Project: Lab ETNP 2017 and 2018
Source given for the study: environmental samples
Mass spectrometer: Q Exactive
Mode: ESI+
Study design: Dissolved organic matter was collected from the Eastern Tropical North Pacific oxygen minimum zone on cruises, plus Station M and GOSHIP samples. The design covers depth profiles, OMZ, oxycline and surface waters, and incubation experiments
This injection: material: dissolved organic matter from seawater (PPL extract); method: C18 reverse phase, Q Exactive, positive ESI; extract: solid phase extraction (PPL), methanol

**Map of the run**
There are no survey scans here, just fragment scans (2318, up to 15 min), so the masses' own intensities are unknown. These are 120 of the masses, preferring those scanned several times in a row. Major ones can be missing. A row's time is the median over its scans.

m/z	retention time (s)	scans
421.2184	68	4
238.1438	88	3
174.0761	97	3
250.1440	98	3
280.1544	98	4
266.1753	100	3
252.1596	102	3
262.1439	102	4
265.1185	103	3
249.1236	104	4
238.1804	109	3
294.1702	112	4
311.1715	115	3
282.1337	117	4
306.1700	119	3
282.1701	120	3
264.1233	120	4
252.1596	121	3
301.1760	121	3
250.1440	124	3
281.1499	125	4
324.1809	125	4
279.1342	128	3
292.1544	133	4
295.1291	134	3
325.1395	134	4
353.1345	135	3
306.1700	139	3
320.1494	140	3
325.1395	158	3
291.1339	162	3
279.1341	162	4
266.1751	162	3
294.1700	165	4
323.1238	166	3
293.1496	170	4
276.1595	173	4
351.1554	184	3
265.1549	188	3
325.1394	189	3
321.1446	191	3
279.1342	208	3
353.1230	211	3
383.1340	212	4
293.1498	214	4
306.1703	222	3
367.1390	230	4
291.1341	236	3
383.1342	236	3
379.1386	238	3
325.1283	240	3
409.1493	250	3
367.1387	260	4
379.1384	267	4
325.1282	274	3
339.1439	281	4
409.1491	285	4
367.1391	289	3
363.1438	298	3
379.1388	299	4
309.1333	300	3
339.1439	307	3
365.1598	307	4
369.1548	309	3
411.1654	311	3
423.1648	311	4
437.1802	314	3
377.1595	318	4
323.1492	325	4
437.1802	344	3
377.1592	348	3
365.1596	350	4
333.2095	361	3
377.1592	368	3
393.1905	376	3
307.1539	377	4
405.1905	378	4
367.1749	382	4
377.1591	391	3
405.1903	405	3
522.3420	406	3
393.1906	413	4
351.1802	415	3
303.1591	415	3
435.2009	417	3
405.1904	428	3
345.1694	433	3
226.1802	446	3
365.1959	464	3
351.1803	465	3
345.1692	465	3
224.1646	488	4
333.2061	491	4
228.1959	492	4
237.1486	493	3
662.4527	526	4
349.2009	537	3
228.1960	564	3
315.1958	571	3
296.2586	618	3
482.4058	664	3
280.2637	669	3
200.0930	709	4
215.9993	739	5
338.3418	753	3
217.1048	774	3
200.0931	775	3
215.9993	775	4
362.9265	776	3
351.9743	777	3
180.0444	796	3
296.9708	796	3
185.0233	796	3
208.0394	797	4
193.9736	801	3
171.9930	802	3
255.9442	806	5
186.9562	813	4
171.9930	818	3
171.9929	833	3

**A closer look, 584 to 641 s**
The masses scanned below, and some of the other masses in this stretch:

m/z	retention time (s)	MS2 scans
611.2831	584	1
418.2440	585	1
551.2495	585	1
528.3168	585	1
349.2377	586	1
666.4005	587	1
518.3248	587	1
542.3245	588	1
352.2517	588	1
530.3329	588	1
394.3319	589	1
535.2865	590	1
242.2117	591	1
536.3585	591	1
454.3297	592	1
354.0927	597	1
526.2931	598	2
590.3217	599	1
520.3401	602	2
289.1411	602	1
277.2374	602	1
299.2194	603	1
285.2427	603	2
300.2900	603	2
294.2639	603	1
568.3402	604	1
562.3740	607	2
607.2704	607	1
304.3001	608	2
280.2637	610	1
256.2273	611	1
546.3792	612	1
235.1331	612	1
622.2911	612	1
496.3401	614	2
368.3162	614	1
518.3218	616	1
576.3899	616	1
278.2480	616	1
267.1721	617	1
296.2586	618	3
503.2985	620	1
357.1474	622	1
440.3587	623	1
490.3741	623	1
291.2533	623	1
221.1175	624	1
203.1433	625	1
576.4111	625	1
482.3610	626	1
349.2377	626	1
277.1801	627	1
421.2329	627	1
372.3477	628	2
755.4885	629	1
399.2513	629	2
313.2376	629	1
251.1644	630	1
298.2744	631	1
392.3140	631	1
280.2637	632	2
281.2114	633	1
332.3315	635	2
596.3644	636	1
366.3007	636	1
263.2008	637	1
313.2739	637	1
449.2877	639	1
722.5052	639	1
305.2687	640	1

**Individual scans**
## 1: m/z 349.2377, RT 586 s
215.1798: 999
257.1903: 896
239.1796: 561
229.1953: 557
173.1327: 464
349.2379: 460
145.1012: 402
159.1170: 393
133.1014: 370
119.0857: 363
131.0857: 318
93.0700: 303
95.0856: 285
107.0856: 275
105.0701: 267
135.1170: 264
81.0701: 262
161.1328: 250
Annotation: Ion formula C21H33O4+; adduct and structure open. (p = 1.00).
Assigned peaks: 349.2379 C21H33O4+ (precursor); 257.1903 C18H25O+ loss of C3H8O3; 239.1796 C18H23+; 229.1953 C17H25+; 215.1798 C16H23+; 173.1327 C13H17+; 161.1328 C12H17+; 159.1170 C12H15+; 145.1012 C11H13+; 135.1170 C10H15+; 133.1014 C10H13+; 131.0857 C10H11+; 119.0857 C9H11+; 107.0856 C8H11+; 105.0701 C8H9+; 95.0856 C7H11+; 93.0700 C7H9+; 81.0701 C6H9+

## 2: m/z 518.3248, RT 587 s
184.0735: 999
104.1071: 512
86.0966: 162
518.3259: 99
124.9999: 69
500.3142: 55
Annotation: Fragments are those of a lysophosphatidylcholine. Mass fits LPC 18:3, C26H48NO7P, as [M+H]+. The chain is known only by its carbons and double bonds.
Assigned peaks: 518.3259 C26H49NO7P+ (precursor); 500.3142 C26H47NO6P+ loss of H2O; 184.0735 C5H15NO4P+; 124.9999 C2H6O4P+; 104.1071 C5H14NO+; 86.0966 C5H12N+

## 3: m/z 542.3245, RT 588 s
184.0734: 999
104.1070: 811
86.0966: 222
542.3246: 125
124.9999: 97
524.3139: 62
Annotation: lysophosphatidylcholine; LPC 20:5; C28H48NO7P; [M+H]+.
Assigned peaks: 542.3246 C28H49NO7P+ (precursor); 524.3139 C28H47NO6P+ loss of H2O; 184.0734 C5H15NO4P+; 124.9999 C2H6O4P+; 104.1070 C5H14NO+; 86.0966 C5H12N+

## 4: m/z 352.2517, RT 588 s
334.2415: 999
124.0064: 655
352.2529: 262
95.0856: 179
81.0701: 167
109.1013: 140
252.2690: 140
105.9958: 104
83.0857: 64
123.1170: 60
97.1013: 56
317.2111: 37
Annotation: Ion C17H38NO4S+, likely [M+H]+ of C17H37NO4S; structure open. (p = 0.98). Class: Organic sulfonic acids and derivatives.
Assigned peaks: 352.2529 C17H38NO4S+ (precursor); 334.2415 C17H36NO3S+ loss of H2O; 252.2690 C17H34N+; 124.0064 C2H6NO3S+; 123.1170 C9H15+; 109.1013 C8H13+; 105.9958 C2H4NO2S+; 97.1013 C7H13+; 95.0856 C7H11+; 83.0857 C6H11+; 81.0701 C6H9+

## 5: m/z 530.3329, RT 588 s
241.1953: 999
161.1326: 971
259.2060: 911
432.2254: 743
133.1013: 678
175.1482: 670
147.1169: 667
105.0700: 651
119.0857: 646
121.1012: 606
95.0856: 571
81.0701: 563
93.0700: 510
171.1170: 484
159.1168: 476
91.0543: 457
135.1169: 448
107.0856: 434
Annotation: Ion C27H48NO9+, likely [M+NH4]+ of C27H44O9; structure open. (p = 0.97).
Assigned peaks: 259.2060 C18H27O+; 241.1953 C18H25+; 175.1482 C13H19+; 171.1170 C13H15+; 161.1326 C12H17+; 159.1168 C12H15+; 147.1169 C11H15+; 135.1169 C10H15+; 133.1013 C10H13+; 121.1012 C9H13+; 119.0857 C9H11+; 107.0856 C8H11+; 105.0700 C8H9+; 95.0856 C7H11+; 93.0700 C7H9+; 91.0543 C7H7+; 81.0701 C6H9+

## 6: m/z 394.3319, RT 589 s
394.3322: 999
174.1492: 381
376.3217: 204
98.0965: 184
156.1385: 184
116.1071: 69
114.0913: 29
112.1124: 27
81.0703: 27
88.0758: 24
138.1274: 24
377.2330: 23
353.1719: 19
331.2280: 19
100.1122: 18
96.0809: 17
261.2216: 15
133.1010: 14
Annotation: Ion C24H44NO3+, likely [M+H]+ of C24H43NO3; structure open. (p = 0.89).
Assigned peaks: 394.3322 C24H44NO3+ (precursor); 376.3217 C24H42NO2+ loss of H2O; 261.2216 C18H29O+; 174.1492 C9H20NO2+; 156.1385 C9H18NO+; 138.1274 C9H16N+; 116.1071 C6H14NO+; 114.0913 C6H12NO+; 112.1124 C7H14N+; 100.1122 C6H14N+; 98.0965 C6H12N+; 96.0809 C6H10N+; 88.0758 C4H10NO+; 81.0703 C6H9+

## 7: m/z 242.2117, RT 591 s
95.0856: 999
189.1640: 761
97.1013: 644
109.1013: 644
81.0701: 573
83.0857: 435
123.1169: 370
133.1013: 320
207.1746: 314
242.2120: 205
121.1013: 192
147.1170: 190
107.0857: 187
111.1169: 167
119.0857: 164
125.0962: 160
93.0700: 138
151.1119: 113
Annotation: Ion formula C14H28NO2+; adduct and structure open. (p = 1.00).
Assigned peaks: 242.2120 C14H28NO2+ (precursor); 207.1746 C14H23O+ loss of H2O + NH3; 189.1640 C14H21+ loss of 2 H2O + NH3; 147.1170 C11H15+; 133.1013 C10H13+; 125.0962 C8H13O+; 123.1169 C9H15+; 121.1013 C9H13+; 119.0857 C9H11+; 111.1169 C8H15+; 109.1013 C8H13+; 107.0857 C8H11+; 97.1013 C7H13+; 95.0856 C7H11+; 93.0700 C7H9+; 83.0857 C6H11+; 81.0701 C6H9+

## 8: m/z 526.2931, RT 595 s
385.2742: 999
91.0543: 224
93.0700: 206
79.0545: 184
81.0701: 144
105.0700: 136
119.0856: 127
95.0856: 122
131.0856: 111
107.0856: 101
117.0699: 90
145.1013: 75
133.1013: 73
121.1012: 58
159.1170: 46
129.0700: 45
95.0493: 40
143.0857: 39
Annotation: Lipid: LPE 22:6 (C27H44NO7P, [M+H]+).
Assigned peaks: 385.2742 C25H37O3+; 159.1170 C12H15+; 145.1013 C11H13+; 133.1013 C10H13+; 131.0856 C10H11+; 129.0700 C10H9+; 121.1012 C9H13+; 119.0856 C9H11+; 117.0699 C9H9+; 107.0856 C8H11+; 105.0700 C8H9+; 95.0856 C7H11+; 93.0700 C7H9+; 91.0543 C7H7+; 81.0701 C6H9+; 79.0545 C6H7+

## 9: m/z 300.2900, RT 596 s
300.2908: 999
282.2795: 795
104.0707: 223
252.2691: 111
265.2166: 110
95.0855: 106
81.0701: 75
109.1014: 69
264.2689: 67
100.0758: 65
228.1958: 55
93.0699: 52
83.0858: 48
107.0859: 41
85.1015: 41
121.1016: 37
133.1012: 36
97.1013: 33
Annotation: Ion C18H38NO2+, likely [M+H]+ of C18H37NO2; structure open. (p = 0.85).
Assigned peaks: 300.2908 C18H38NO2+ (precursor); 282.2795 C18H36NO+ loss of H2O; 264.2689 C18H34N+ loss of 2 H2O; 252.2691 C17H34N+ loss of CH4O2; 228.1958 C13H26NO2+ loss of C5H12; 133.1012 C10H13+; 121.1016 C9H13+; 109.1014 C8H13+; 107.0859 C8H11+; 104.0707 C4H10NO2+; 100.0758 C5H10NO+; 97.1013 C7H13+; 95.0855 C7H11+; 93.0699 C7H9+; 85.1015 C6H13+; 83.0858 C6H11+; 81.0701 C6H9+

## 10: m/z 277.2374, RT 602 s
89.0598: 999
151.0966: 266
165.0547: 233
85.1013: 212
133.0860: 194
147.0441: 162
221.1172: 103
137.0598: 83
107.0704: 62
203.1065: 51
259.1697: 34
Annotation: Tentatively 2-[2-(2-nonoxyethoxy)ethoxy]ethanol, CCCCCCCCCOCCOCCOCCO (C15H32O4, [M+H]+). (p = 0.60). Class: Organooxygen compounds.
Possible structures for C15H32O4 [M+H]+ (probability): 2-[2-(2-nonoxyethoxy)ethoxy]ethanol, CCCCCCCCCOCCOCCOCCO: 0.60; something else: 0.40
Assigned peaks: 151.0966 C6H15O4+; 107.0704 C4H11O3+; 85.1013 C6H13+

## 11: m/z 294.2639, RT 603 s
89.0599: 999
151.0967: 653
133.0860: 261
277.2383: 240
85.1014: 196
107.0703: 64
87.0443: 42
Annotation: Appears at about the same time as scan 10, and the two masses fit one molecule, C15H32O4, as [M+H]+ there and [M+NH4]+ here. So this ion is probably C15H36NO4+.
Possible structures for C15H32O4 [M+NH4]+ (probability): 2-[2-(2-nonoxyethoxy)ethoxy]ethanol, CCCCCCCCCOCCOCCOCCO: 0.45; 2-[2-[2-(7-methyloctoxy)ethoxy]ethoxy]ethanol, CC(C)CCCCCCOCCOCCOCCO: 0.04; something else: 0.51
Assigned peaks: 277.2383 C15H33O4+ loss of NH3; 151.0967 C6H15O4+; 107.0703 C4H11O3+; 87.0443 C4H7O2+; 85.1014 C6H13+

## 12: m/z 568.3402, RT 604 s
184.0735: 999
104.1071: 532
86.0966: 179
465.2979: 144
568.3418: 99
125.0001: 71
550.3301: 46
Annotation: Level 3: LPC 22:6 | C30H50NO7P | [M+H]+.
Assigned peaks: 568.3418 C30H51NO7P+ (precursor); 550.3301 C30H49NO6P+ loss of H2O; 465.2979 C23H46O7P+; 184.0735 C5H15NO4P+; 125.0001 C2H6O4P+; 104.1071 C5H14NO+; 86.0966 C5H12N+

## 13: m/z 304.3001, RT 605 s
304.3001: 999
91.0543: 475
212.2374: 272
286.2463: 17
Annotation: Ion formula C21H38N+; adduct and structure open. (p = 1.00). Class: Benzene and substituted derivatives.
Assigned peaks: 304.3001 C21H38N+ (precursor); 212.2374 C14H30N+ loss of C7H8; 91.0543 C7H7+

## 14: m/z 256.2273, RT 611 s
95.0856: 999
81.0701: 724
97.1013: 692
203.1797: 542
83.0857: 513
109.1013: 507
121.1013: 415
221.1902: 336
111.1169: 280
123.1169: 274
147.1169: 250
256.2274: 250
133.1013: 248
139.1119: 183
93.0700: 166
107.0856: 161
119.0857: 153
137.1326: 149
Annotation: Ion formula C15H30NO2+; adduct and structure open. (p = 0.99).
Assigned peaks: 256.2274 C15H30NO2+ (precursor); 221.1902 C15H25O+ loss of H2O + NH3; 203.1797 C15H23+ loss of 2 H2O + NH3; 139.1119 C9H15O+; 137.1326 C10H17+; 133.1013 C10H13+; 123.1169 C9H15+; 121.1013 C9H13+; 119.0857 C9H11+; 111.1169 C8H15+; 109.1013 C8H13+; 107.0856 C8H11+; 97.1013 C7H13+; 95.0856 C7H11+; 93.0700 C7H9+; 83.0857 C6H11+; 81.0701 C6H9+

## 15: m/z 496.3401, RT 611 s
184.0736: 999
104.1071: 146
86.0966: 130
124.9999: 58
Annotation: Fragments are those of a lysophosphatidylcholine. Mass fits LPC 16:0, C24H50NO7P, as [M+H]+.
Assigned peaks: 184.0736 C5H15NO4P+; 124.9999 C2H6O4P+; 104.1071 C5H14NO+; 86.0966 C5H12N+

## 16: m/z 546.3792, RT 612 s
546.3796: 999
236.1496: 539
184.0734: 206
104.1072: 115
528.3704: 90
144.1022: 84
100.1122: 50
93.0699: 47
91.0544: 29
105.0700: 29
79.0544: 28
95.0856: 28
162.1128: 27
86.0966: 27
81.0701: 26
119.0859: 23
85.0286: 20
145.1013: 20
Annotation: Level 3: LDGTS 22:6 | C32H51NO6 | [M+H]+.
Assigned peaks: 546.3796 C32H52NO6+ (precursor); 528.3704 C32H50NO5+ loss of H2O; 236.1496 C10H22NO5+; 162.1128 C7H16NO3+; 144.1022 C7H14NO2+; 119.0859 C9H11+; 105.0700 C8H9+; 100.1122 C6H14N+; 95.0856 C7H11+; 93.0699 C7H9+; 91.0544 C7H7+; 81.0701 C6H9+; 79.0544 C6H7+

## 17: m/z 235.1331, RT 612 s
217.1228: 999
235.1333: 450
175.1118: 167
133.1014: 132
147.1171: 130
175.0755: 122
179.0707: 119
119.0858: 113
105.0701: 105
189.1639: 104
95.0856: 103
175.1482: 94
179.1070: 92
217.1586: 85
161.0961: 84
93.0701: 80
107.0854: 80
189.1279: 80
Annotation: Ion formula C14H19O3+; adduct and structure open. (p = 1.00).
Assigned peaks: 235.1333 C14H19O3+ (precursor); 217.1228 C14H17O2+ loss of H2O; 189.1279 C13H17O+ loss of CH2O2; 179.1070 C11H15O2+ loss of C3H4O; 179.0707 C10H11O3+ loss of C4H8; 175.1118 C12H15O+ loss of C2H4O2; 175.0755 C11H11O2+ loss of C3H8O; 161.0961 C11H13O+ loss of C3H6O2; 147.1171 C11H15+ loss of C3H4O3; 133.1014 C10H13+; 119.0858 C9H11+; 107.0854 C8H11+; 105.0701 C8H9+; 95.0856 C7H11+; 93.0701 C7H9+

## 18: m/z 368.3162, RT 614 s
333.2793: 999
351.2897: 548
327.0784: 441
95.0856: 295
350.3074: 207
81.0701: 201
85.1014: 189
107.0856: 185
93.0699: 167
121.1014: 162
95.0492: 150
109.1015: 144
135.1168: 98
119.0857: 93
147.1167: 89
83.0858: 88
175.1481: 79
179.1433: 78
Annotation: Ion C22H42NO3+, likely [M+NH4]+ of C22H38O3; structure open. (p = 0.96).
Possible structures for C22H38O3 [M+NH4]+ (probability): 3,4-Dimethyl-5-pentyl-2-furanundecanoic acid, CCCCCc1oc(CCCCCCCCCCC(=O)O)c(C)c1C: 0.11; 11-(5-hexyl-4-methylfuran-2-yl)undecanoic acid, CCCCCCc1oc(CCCCCCCCCCC(=O)O)cc1C: 0.03; something else: 0.86
Assigned peaks: 351.2897 C22H39O3+ loss of NH3; 333.2793 C22H37O2+ loss of H2O + NH3; 179.1433 C12H19O+; 175.1481 C13H19+; 147.1167 C11H15+; 135.1168 C10H15+; 121.1014 C9H13+; 119.0857 C9H11+; 109.1015 C8H13+; 107.0856 C8H11+; 95.0856 C7H11+; 95.0492 C6H7O+; 93.0699 C7H9+; 85.1014 C6H13+; 83.0858 C6H11+; 81.0701 C6H9+

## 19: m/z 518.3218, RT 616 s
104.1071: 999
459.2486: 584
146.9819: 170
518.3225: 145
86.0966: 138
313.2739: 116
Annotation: Appears at about the same time as scan 15, and together they fit one molecule, C24H50NO7P, as [M+H]+ there and [M+Na]+ here. [M+Na]+ of LPC 16:0, C24H50NO7P; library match, given at the level the spectrum supports. (lysophosphatidylcholine).
Assigned peaks: 518.3225 C24H50NNaO7P+ (precursor); 459.2486 C21H41NaO7P+ loss of C3H9N; 313.2739 C19H37O3+; 146.9819 C2H5NaO4P+; 104.1071 C5H14NO+; 86.0966 C5H12N+

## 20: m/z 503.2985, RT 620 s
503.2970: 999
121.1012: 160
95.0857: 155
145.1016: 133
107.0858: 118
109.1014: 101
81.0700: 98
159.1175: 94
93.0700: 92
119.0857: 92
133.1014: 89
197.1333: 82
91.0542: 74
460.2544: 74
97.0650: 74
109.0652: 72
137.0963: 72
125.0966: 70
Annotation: Ion C27H44NaO7+, likely [M+Na]+ of C27H44O7; structure open. (p = 0.71).
Assigned peaks: 503.2970 C27H44NaO7+ (precursor); 197.1333 C15H17+; 159.1175 C12H15+; 145.1016 C11H13+; 137.0963 C9H13O+; 133.1014 C10H13+; 125.0966 C8H13O+; 121.1012 C9H13+; 119.0857 C9H11+; 109.1014 C8H13+; 109.0652 C7H9O+; 107.0858 C8H11+; 97.0650 C6H9O+; 95.0857 C7H11+; 93.0700 C7H9+; 91.0542 C7H7+; 81.0700 C6H9+

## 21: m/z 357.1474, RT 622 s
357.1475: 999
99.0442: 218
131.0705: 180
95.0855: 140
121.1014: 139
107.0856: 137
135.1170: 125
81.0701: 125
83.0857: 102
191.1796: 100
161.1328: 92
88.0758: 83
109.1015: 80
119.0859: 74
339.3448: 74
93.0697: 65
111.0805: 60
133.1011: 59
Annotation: Formula candidates: C16H25N2O5S+ 0.14. Small ions: 161.1328 C12H17+, 135.1170 C10H15+, 133.1011 C10H13+, 131.0705 C6H11O3+, 121.1014 C9H13+, 119.0859 C9H11+, 111.0805 C7H11O+, 109.1015 C8H13+, 107.0856 C8H11+, 99.0442 C5H7O2+, 95.0855 C7H11+, 93.0697 C7H9+, 88.0758 C4H10NO+, 83.0857 C6H11+, 81.0701 C6H9+.

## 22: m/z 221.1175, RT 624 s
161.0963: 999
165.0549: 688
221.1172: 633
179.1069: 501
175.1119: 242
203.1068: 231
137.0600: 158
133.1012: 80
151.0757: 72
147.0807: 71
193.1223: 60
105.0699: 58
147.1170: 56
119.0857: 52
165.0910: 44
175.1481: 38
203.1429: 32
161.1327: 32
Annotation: Ion C13H17O3+, likely [M+H]+ of C13H16O3; structure open. (p = 0.81).
Possible structures for C13H16O3 [M+H]+ (probability): CC(=O)C=CC12OC1(C)C=CC(=O)C2(C)C: 0.15; 7-tert-butyl-1-oxaspiro[4.5]deca-6,9-diene-2,8-dione, CC(C)(C)C1=CC2(C=CC1=O)CCC(=O)O2: 0.05; something else: 0.80
Assigned peaks: 221.1172 C13H17O3+ (precursor); 203.1068 C13H15O2+ loss of H2O; 193.1223 C12H17O2+ loss of CO; 179.1069 C11H15O2+ loss of C2H2O; 175.1119 C12H15O+ loss of CH2O2; 165.0910 C10H13O2+ loss of C3H4O; 165.0549 C9H9O3+ loss of C4H8; 161.0963 C11H13O+ loss of C2H4O2; 151.0757 C9H11O2+ loss of C4H6O; 147.1170 C11H15+ loss of C2H2O3; 147.0807 C10H11O+ loss of C3H6O2; 137.0600 C8H9O2+ loss of C5H8O; 133.1012 C10H13+ loss of C3H4O3; 119.0857 C9H11+; 105.0699 C8H9+

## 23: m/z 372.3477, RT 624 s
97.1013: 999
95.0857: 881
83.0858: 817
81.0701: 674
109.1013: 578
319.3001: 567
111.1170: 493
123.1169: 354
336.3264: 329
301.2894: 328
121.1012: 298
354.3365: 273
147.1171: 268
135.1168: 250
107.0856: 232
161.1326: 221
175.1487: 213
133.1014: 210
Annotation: Ion formula C22H46NO3+; adduct and structure open. (p = 1.00).
Assigned peaks: 354.3365 C22H44NO2+ loss of H2O; 336.3264 C22H42NO+ loss of 2 H2O; 319.3001 C22H39O+ loss of 2 H2O + NH3; 301.2894 C22H37+; 175.1487 C13H19+; 161.1326 C12H17+; 147.1171 C11H15+; 135.1168 C10H15+; 133.1014 C10H13+; 123.1169 C9H15+; 121.1012 C9H13+; 111.1170 C8H15+; 109.1013 C8H13+; 107.0856 C8H11+; 97.1013 C7H13+; 95.0857 C7H11+; 83.0858 C6H11+; 81.0701 C6H9+

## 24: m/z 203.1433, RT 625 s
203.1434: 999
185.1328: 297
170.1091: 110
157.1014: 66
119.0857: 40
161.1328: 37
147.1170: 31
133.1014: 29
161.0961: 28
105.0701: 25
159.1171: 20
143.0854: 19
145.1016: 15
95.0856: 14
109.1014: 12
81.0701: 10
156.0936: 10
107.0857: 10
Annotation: Ion C14H19O+, likely [M+H]+ of C14H18O; structure open. (p = 0.71).
Assigned peaks: 203.1434 C14H19O+ (precursor); 185.1328 C14H17+ loss of H2O; 170.1091 C13H14+•; 161.1328 C12H17+ loss of C2H2O; 161.0961 C11H13O+ loss of C3H6; 159.1171 C12H15+ loss of C2H4O; 157.1014 C12H13+ loss of C2H6O; 147.1170 C11H15+ loss of C3H4O; 145.1016 C11H13+ loss of C3H6O; 143.0854 C11H11+ loss of C3H8O; 133.1014 C10H13+ loss of C4H6O; 119.0857 C9H11+ loss of C5H8O; 109.1014 C8H13+ loss of C6H6O; 105.0701 C8H9+ loss of C6H10O; 95.0856 C7H11+

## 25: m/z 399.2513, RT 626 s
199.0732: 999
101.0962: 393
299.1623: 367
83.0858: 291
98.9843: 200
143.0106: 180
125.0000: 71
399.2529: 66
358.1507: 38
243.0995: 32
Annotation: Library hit: Tri(butoxyethyl)phosphate; C18H39O7P; [M+H]+; CCCCOCCOP(=O)(OCCOCCCC)OCCOCCCC.
Assigned peaks: 399.2529 C18H40O7P+ (precursor); 299.1623 C12H28O6P+ (*OP(=O)(OCCOCCCC)OCCOCCCC); 243.0995 C8H20O6P+; 199.0732 C6H16O5P+; 143.0106 C2H8O5P+; 125.0000 C2H6O4P+; 101.0962 C6H13O+ (*CCOCCCC); 98.9843 H4O4P+; 83.0858 C6H11+

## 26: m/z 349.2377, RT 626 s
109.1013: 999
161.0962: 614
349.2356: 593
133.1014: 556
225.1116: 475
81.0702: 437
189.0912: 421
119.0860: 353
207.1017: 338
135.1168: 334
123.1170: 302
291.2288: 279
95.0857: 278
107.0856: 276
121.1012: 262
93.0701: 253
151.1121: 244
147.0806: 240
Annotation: Ion formula C21H33O4+; adduct and structure open. (p = 1.00).
Assigned peaks: 349.2356 C21H33O4+ (precursor); 225.1116 C12H17O4+; 207.1017 C12H15O3+; 189.0912 C12H13O2+; 161.0962 C11H13O+; 151.1121 C10H15O+; 147.0806 C10H11O+; 135.1168 C10H15+; 133.1014 C10H13+; 123.1170 C9H15+; 121.1012 C9H13+; 119.0860 C9H11+; 109.1013 C8H13+; 107.0856 C8H11+; 95.0857 C7H11+; 93.0701 C7H9+; 81.0702 C6H9+

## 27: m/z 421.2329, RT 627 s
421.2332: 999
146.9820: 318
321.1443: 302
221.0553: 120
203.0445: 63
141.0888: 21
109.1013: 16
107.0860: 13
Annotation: Appears at about the same time as scan 25, and the two masses fit one molecule, C18H39O7P, as [M+H]+ there and [M+Na]+ here. That would make the ion C18H39NaO7P+.
Possible structures for C18H39O7P [M+Na]+ (probability): Tri(butoxyethyl)phosphate, CCCCOCCOP(=O)(OCCOCCCC)OCCOCCCC: 0.17; something else: 0.83
Assigned peaks: 421.2332 C18H39NaO7P+ (precursor); 321.1443 C12H27NaO6P+; 221.0553 C6H15NaO5P+; 203.0445 C6H13NaO4P+; 146.9820 C2H5NaO4P+; 141.0888 C6H14NaO2+; 109.1013 C8H13+; 107.0860 C8H11+

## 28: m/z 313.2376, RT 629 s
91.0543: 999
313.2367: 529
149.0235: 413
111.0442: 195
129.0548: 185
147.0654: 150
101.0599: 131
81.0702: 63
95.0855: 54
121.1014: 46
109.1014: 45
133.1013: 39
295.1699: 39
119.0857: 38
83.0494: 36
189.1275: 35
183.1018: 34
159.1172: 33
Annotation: Ion formula C18H33O4+; adduct and structure open. (p = 1.00).
Assigned peaks: 313.2367 C18H33O4+ (precursor); 147.0654 C6H11O4+; 129.0548 C6H9O3+; 121.1014 C9H13+; 111.0442 C6H7O2+; 109.1014 C8H13+; 101.0599 C5H9O2+; 95.0855 C7H11+; 91.0543 C7H7+; 81.0702 C6H9+

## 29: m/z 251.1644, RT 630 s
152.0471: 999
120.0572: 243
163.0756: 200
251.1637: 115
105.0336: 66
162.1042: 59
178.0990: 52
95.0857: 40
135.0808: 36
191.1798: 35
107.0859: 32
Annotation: Ion formula C15H23O3+; adduct and structure open. (p = 0.96).
Assigned peaks: 251.1637 C15H23O3+ (precursor); 163.0756 C10H11O2+ loss of C5H12O; 152.0471 C8H8O3+•; 120.0572 C8H8O+•; 105.0336 C7H5O+

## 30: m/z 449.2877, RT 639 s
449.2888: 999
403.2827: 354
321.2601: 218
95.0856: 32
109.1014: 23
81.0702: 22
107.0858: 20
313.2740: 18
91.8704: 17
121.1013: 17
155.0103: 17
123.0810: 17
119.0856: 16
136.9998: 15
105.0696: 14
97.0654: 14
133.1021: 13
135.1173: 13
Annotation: Ion formula probably C24H42NaO6+. (p = 0.57).
Assigned peaks: 449.2888 C24H42NaO6+ (precursor); 403.2827 C23H40NaO4+ loss of CH2O2; 313.2740 C19H37O3+; 123.0810 C8H11O+; 121.1013 C9H13+; 119.0856 C9H11+; 109.1014 C8H13+; 107.0858 C8H11+; 95.0856 C7H11+; 81.0702 C6H9+

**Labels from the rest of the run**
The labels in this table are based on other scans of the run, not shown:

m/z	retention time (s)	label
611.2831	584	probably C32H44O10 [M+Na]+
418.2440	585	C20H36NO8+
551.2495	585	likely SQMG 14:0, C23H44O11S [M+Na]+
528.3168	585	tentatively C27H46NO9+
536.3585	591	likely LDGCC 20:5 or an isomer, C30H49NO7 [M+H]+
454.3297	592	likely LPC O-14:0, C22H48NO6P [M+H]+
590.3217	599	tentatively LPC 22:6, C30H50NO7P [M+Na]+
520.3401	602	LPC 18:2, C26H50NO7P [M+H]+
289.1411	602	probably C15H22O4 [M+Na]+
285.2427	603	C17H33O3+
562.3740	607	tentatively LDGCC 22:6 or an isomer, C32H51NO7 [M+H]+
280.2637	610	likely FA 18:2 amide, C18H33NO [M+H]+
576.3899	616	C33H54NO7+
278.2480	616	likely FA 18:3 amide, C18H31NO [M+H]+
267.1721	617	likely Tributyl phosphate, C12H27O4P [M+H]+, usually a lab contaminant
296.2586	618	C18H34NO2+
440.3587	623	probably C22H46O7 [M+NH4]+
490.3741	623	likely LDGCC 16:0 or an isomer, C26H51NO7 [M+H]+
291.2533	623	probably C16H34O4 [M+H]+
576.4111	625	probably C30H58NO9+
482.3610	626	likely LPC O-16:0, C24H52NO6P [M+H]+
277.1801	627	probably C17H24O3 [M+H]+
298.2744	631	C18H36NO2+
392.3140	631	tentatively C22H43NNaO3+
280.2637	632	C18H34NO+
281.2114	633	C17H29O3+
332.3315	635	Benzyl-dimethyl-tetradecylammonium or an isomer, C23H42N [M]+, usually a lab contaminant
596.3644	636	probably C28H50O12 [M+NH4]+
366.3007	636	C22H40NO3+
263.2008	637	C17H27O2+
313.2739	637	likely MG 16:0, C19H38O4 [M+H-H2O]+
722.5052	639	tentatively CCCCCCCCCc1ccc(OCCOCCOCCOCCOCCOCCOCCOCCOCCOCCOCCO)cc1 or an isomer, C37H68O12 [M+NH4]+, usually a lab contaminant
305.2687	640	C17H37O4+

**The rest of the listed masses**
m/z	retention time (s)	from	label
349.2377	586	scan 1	C21H33O4+
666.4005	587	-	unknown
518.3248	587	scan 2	LPC 18:3, C26H48NO7P [M+H]+
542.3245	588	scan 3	LPC 20:5, C28H48NO7P [M+H]+
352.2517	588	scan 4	probably C17H37NO4S [M+H]+
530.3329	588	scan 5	probably C27H44O9 [M+NH4]+
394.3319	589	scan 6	probably C24H43NO3 [M+H]+
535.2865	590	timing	probably [M+Na]+ of the molecule that gives 530.3329 (C27H44O9)
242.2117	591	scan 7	C14H28NO2+
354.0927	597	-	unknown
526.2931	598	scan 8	LPE 22:6, C27H44NO7P [M+H]+
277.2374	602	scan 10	tentatively 2-[2-(2-nonoxyethoxy)ethoxy]ethanol, C15H32O4 [M+H]+, usually a lab contaminant
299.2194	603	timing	probably [M+Na]+ of the molecule that gives 277.2374 (tentatively 2-[2-(2-nonoxyethoxy)ethoxy]ethanol), usually a lab contaminant
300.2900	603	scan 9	probably C18H37NO2 [M+H]+
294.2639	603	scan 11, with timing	probably [M+NH4]+ of the molecule that gives 277.2374 (tentatively 2-[2-(2-nonoxyethoxy)ethoxy]ethanol), usually a lab contaminant
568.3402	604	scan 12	LPC 22:6, C30H50NO7P [M+H]+
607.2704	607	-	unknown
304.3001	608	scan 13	C21H38N+
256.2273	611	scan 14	C15H30NO2+
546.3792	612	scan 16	LDGTS 22:6, C32H51NO6 [M+H]+
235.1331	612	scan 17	C14H19O3+
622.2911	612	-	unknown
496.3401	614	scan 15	LPC 16:0, C24H50NO7P [M+H]+
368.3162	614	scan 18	probably C22H38O3 [M+NH4]+
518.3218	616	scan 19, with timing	probably [M+Na]+ of the molecule that gives 496.3401 (LPC 16:0)
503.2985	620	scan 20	probably C27H44O7 [M+Na]+
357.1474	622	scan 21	unknown
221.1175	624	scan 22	probably C13H16O3 [M+H]+
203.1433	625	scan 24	probably C14H18O [M+H]+
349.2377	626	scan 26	C21H33O4+
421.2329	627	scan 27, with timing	probably [M+Na]+ of the molecule that gives 399.2513 (putatively Tri(butoxyethyl)phosphate), usually a lab contaminant
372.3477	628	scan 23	C22H46NO3+
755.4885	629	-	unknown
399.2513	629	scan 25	putatively Tri(butoxyethyl)phosphate, C18H39O7P [M+H]+, usually a lab contaminant
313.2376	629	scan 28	C18H33O4+
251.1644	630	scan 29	C15H23O3+
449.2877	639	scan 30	tentatively C24H42NaO6+

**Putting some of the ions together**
- At 588 s, 2 masses probably come from one molecule, C27H44O9: 530.3329 [M+NH4]+ and 535.2865 [M+Na]+.
- At 602 s, 3 masses probably come from one molecule, tentatively 2-[2-(2-nonoxyethoxy)ethoxy]ethanol (C15H32O4), usually a lab contaminant: 277.2374 [M+H]+, 299.2194 [M+Na]+ and 294.2639 [M+NH4]+.
- At 614 s, 2 masses probably come from one molecule, LPC 16:0 (C24H50NO7P): 496.3401 [M+H]+ and 518.3218 [M+Na]+.
- At 629 s, 2 masses probably come from one molecule, putatively Tri(butoxyethyl)phosphate (C18H39O7P), usually a lab contaminant: 399.2513 [M+H]+ and 421.2329 [M+Na]+.